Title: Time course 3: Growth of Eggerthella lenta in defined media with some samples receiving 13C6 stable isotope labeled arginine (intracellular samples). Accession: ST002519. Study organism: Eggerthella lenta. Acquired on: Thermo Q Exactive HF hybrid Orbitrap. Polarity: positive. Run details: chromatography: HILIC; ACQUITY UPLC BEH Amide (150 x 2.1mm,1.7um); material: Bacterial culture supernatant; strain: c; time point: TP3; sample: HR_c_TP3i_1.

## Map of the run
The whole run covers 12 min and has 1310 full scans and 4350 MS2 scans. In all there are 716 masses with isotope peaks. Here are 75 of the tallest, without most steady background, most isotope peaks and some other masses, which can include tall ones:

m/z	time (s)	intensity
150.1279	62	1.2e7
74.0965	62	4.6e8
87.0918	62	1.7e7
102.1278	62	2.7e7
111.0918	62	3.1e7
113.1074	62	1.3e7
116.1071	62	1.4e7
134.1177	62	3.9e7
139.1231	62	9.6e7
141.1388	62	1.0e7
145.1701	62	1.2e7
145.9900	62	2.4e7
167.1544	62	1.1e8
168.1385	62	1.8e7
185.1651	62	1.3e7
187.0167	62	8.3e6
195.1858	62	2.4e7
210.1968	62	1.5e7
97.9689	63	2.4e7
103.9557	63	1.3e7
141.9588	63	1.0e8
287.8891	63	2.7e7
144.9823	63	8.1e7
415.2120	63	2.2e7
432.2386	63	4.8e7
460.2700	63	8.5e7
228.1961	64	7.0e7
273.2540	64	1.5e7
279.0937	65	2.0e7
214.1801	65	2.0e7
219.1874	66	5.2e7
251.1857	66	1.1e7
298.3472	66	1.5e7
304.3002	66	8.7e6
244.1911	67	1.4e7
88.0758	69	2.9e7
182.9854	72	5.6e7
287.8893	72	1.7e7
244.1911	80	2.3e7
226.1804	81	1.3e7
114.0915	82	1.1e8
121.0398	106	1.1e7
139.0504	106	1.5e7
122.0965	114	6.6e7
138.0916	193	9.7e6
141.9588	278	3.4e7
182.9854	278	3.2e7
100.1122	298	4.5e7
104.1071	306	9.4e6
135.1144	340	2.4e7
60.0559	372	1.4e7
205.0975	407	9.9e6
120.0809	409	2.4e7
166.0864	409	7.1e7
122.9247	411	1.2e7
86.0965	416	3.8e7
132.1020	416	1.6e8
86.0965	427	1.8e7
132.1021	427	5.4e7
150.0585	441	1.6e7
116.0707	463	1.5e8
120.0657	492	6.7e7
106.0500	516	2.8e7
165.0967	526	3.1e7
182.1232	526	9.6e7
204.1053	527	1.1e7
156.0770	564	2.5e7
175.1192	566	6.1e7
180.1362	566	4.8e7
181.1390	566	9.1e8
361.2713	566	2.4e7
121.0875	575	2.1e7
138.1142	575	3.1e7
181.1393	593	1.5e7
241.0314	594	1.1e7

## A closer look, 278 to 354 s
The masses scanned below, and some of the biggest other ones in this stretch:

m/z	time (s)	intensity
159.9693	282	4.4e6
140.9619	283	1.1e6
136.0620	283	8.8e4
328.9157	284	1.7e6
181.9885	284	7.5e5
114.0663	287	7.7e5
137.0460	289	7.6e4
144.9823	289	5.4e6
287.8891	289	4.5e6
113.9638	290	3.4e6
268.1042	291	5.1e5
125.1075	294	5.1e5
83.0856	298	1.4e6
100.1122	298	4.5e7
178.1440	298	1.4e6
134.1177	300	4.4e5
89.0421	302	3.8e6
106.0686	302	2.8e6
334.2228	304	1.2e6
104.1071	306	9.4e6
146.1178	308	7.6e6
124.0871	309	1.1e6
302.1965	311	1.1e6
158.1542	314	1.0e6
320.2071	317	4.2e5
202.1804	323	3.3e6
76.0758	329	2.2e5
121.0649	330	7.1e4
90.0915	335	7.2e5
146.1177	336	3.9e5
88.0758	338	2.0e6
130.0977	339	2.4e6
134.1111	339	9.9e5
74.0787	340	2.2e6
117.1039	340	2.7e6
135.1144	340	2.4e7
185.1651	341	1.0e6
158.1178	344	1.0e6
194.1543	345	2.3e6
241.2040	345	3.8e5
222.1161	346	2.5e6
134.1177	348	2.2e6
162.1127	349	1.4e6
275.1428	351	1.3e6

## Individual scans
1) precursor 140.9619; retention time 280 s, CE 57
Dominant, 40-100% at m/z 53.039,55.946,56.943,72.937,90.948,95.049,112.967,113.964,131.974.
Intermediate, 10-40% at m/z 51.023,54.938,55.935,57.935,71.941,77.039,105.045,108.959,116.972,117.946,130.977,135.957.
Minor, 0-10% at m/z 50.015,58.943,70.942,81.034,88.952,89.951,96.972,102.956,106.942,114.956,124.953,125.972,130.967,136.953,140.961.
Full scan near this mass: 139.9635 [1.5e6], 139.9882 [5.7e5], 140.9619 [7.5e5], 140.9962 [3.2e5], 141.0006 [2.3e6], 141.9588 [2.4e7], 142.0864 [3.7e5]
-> Reads as inorganic or metal-containing ion. The spectrum may be mixed.

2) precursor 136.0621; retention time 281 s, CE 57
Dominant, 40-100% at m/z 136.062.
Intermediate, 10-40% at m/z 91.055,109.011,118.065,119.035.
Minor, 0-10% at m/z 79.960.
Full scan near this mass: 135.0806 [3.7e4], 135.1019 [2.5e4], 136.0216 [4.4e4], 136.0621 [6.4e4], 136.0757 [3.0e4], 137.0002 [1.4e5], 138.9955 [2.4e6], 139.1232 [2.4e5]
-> Ion formula probably C5H6N5+. A better scan would help confirm this. The spectrum may be mixed.

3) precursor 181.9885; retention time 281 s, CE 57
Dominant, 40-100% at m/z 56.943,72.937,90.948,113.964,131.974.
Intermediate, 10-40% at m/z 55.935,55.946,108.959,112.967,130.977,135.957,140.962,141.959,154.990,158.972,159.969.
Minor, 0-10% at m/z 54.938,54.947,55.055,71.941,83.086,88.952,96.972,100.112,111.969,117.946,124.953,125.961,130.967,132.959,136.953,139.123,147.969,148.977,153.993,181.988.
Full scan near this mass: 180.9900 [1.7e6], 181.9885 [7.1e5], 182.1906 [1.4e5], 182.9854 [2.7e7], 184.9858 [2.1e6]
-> Reads as inorganic or metal-containing ion.

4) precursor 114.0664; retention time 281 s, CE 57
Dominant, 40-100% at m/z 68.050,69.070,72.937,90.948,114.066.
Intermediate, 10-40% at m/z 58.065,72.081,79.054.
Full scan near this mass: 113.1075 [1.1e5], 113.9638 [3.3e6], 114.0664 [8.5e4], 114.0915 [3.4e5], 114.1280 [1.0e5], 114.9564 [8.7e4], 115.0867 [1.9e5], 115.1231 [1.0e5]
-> Ion formula probably C4H8N3O+. The spectrum may be mixed.

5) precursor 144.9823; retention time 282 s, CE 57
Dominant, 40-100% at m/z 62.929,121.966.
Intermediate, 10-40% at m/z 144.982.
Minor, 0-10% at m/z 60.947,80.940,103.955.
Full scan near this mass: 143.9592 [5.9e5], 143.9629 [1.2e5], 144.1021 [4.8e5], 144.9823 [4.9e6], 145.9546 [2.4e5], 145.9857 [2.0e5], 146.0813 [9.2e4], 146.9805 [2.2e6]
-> Reads as inorganic or metal-containing ion.

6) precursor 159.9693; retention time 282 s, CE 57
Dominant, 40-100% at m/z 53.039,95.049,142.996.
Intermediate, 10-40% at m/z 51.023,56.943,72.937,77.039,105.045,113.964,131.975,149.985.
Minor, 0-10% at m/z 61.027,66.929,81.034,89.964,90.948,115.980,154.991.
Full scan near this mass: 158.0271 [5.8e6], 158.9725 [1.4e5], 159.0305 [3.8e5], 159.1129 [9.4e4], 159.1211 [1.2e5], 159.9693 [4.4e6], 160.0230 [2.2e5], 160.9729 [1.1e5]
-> Precursor loses CO to 131.975, CH2O2 to 113.964. No confident formula. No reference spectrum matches.

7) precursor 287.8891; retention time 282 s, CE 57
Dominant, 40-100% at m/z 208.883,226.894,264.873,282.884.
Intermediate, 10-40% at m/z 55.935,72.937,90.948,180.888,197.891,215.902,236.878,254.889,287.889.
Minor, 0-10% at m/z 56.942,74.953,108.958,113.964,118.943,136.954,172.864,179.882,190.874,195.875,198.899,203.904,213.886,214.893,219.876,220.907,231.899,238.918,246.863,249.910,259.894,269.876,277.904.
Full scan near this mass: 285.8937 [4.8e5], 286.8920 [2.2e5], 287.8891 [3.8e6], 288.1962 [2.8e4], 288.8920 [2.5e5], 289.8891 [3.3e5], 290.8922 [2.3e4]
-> Reads as inorganic or metal-containing ion.

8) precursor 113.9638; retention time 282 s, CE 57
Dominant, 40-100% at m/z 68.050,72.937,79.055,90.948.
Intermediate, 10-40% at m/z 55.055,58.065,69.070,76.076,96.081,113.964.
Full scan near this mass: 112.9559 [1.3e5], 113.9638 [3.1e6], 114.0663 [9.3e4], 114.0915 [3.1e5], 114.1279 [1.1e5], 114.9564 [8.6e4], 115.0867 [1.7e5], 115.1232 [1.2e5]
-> Likely iron adduct ion: FeC2H4NO+.

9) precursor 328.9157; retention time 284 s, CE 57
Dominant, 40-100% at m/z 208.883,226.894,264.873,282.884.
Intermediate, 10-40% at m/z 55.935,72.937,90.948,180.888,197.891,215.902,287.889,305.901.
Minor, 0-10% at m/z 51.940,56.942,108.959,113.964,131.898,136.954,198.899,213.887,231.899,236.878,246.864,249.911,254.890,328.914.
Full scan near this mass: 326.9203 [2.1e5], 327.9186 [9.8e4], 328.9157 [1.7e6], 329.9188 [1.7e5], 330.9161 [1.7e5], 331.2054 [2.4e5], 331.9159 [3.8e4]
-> Reads as inorganic or metal-containing ion.

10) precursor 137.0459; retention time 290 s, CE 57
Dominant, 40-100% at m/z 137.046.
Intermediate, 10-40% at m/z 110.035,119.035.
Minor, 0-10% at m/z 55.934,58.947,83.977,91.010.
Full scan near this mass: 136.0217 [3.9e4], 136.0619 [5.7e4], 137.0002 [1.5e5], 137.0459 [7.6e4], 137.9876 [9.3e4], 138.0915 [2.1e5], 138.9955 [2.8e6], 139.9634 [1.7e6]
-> [M+H]+ of C5H4N4O; best candidate, uncertain: Allopurinol, Oc1ncnc2n[nH]cc12. The spectrum may be mixed.

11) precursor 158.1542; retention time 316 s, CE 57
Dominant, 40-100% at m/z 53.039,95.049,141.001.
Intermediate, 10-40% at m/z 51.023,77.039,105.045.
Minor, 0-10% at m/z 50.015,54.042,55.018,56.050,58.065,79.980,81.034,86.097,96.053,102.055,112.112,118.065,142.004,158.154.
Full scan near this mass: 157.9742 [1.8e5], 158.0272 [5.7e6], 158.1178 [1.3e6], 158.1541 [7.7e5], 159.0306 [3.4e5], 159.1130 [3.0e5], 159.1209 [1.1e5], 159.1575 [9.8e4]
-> Ion formula probably C9H20NO+. The call may need more than this one scan. Some main peaks are unassigned, so the spectrum may be mixed. The spectrum may be mixed.

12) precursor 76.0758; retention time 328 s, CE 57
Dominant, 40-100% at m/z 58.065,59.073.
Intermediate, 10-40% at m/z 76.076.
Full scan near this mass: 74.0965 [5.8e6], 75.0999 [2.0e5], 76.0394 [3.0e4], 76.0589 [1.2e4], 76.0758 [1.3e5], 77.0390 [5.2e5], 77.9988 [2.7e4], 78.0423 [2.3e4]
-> [M+H]+ of C3H9NO, probably Trimethylamine N-oxide, C[N+](C)(C)[O-]. Likely class: Organonitrogen compounds.
Peak formulas, by exact mass:
- m/z 58.065 C3H8N+ loss of H2O
- m/z 76.076 C3H10NO+ (precursor)
Chance of each structure for C3H9NO [M+H]+:
- Trimethylamine N-oxide, C[N+](C)(C)[O-]: 0.90
- not listed: 0.10

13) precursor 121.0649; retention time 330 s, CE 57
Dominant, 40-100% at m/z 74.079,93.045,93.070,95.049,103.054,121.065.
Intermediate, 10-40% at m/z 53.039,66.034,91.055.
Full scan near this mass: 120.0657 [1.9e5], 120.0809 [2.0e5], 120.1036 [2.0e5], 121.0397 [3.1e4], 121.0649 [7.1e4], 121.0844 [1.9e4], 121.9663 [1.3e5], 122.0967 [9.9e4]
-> The ion is C8H9O+. A better scan would help confirm this.
Peak formulas, by exact mass:
- m/z 53.039 C4H5+ loss of C4H4O
- m/z 91.055 C7H7+ loss of CH2O
- m/z 93.070 C7H9+ loss of CO
- m/z 95.049 C6H7O+ loss of C2H2
- m/z 103.054 C8H7+ loss of H2O
- m/z 121.065 C8H9O+ (precursor)

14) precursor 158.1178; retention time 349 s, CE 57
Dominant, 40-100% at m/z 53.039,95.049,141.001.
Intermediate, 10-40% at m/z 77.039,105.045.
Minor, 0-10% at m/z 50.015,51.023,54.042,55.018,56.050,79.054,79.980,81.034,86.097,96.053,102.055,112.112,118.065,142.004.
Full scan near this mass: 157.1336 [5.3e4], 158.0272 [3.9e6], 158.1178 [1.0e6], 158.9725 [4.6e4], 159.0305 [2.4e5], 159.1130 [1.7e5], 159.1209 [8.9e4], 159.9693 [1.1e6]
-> The ion is C8H16NO2+.
Peak formulas, by exact mass:
- m/z 51.023 C4H3+
- m/z 53.039 C4H5+ loss of C4H11NO2
- m/z 77.039 C6H5+
- m/z 81.034 C5H5O+
- m/z 95.049 C6H7O+

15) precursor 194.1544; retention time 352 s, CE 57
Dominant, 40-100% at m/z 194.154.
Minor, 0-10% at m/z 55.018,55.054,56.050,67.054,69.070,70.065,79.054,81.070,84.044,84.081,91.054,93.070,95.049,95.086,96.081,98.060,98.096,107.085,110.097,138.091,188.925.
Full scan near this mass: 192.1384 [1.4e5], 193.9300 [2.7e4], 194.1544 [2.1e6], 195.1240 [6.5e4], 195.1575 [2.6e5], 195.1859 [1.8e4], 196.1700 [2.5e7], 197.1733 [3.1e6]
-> C12H20NO+; most likely C12H19NO as [M+H]+. No structure assigned.
Peak formulas, by exact mass:
- m/z 55.018 C3H3O+ loss of C9H17N
- m/z 55.054 C4H7+ loss of C8H13NO
- m/z 56.050 C3H6N+ loss of C9H14O
- m/z 67.054 C5H7+ loss of C7H13NO
- m/z 69.070 C5H9+ loss of C7H11NO
- m/z 70.065 C4H8N+ loss of C8H12O
- m/z 79.054 C6H7+ loss of C6H13NO
- m/z 81.070 C6H9+ loss of C6H11NO
- m/z 84.044 C4H6NO+ loss of C8H14
- m/z 84.081 C5H10N+ loss of C7H10O
- m/z 91.054 C7H7+ loss of C5H13NO
- m/z 93.070 C7H9+ loss of C5H11NO
- m/z 95.049 C6H7O+ loss of C6H13N
- m/z 95.086 C7H11+ loss of C5H9NO
- m/z 96.081 C6H10N+ loss of C6H10O
- m/z 98.060 C5H8NO+ loss of C7H12
- m/z 98.096 C6H12N+ loss of C6H8O
- m/z 107.085 C8H11+ loss of C4H9NO
- m/z 110.097 C7H12N+ loss of C5H8O
- m/z 138.091 C8H12NO+ loss of C4H8
- m/z 194.154 C12H20NO+ (precursor)
Chance of each structure for C12H19NO [M+H]+:
- 1-azatricyclo[7.3.1.05,13]tridecan-2-one, O=C1CCC2CCCC3CCCN1C32: 0.15
- 4-methyl-9-azatricyclo[7.3.0.03,5]dodecan-8-one, CC1C2CCC(=O)N3CCCC3CC12: 0.06
- C=CCC1CCCC(=O)N2CCCC12: 0.05
- not listed: 0.74

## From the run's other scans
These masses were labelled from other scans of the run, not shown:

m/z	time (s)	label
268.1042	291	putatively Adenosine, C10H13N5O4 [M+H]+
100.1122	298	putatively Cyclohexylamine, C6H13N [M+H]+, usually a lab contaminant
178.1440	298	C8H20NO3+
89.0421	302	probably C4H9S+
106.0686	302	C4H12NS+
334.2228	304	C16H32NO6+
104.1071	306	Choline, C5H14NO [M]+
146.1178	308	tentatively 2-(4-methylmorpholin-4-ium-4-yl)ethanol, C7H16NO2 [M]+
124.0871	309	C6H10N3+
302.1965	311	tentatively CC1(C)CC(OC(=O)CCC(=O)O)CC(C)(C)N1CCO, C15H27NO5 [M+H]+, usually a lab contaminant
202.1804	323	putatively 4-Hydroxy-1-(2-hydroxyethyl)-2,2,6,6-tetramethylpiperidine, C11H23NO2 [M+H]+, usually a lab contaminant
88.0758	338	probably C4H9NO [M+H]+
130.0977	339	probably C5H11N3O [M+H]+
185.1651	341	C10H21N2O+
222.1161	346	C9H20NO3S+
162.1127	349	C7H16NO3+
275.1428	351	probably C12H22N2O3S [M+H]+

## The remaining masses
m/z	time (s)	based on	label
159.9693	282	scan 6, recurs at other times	unknown (perhaps background, or a peak's tail)
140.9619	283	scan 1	probably an inorganic or metal-containing ion
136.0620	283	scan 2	tentatively C5H6N5+ (the spectrum may be mixed)
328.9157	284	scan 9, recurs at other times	probably an inorganic or metal-containing ion (perhaps background, or a peak's tail)
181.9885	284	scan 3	probably an inorganic or metal-containing ion
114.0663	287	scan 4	tentatively C4H8N3O+ (the spectrum may be mixed)
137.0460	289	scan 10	tentatively Allopurinol, C5H4N4O [M+H]+ (the spectrum may be mixed)
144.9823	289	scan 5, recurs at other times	probably an inorganic or metal-containing ion (perhaps background, or a peak's tail)
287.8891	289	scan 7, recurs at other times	probably an inorganic or metal-containing ion (perhaps background, or a peak's tail)
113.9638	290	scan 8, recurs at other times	probably an iron adduct ion (perhaps background, or a peak's tail)
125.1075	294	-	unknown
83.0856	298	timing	probably [M+H-NH3]+ of the molecule that gives 100.1122 (putatively Cyclohexylamine), usually a lab contaminant
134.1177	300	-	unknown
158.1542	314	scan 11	tentatively C9H20NO+ (the spectrum may be mixed)
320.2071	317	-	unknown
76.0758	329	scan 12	likely Trimethylamine N-oxide, C3H9NO [M+H]+
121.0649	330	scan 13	probably C8H9O+
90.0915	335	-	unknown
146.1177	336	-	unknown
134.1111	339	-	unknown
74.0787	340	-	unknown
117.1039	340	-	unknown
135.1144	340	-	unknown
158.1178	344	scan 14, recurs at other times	C8H16NO2+ (perhaps background, or a peak's tail)
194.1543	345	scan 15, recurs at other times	probably C12H19NO [M+H]+ (perhaps background, or a peak's tail)
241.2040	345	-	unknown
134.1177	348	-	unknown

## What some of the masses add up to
- At 298 s, 2 masses probably come from one molecule, putatively Cyclohexylamine (C6H13N), usually a lab contaminant: 100.1122 [M+H]+ and 83.0856 [M+H-NH3]+.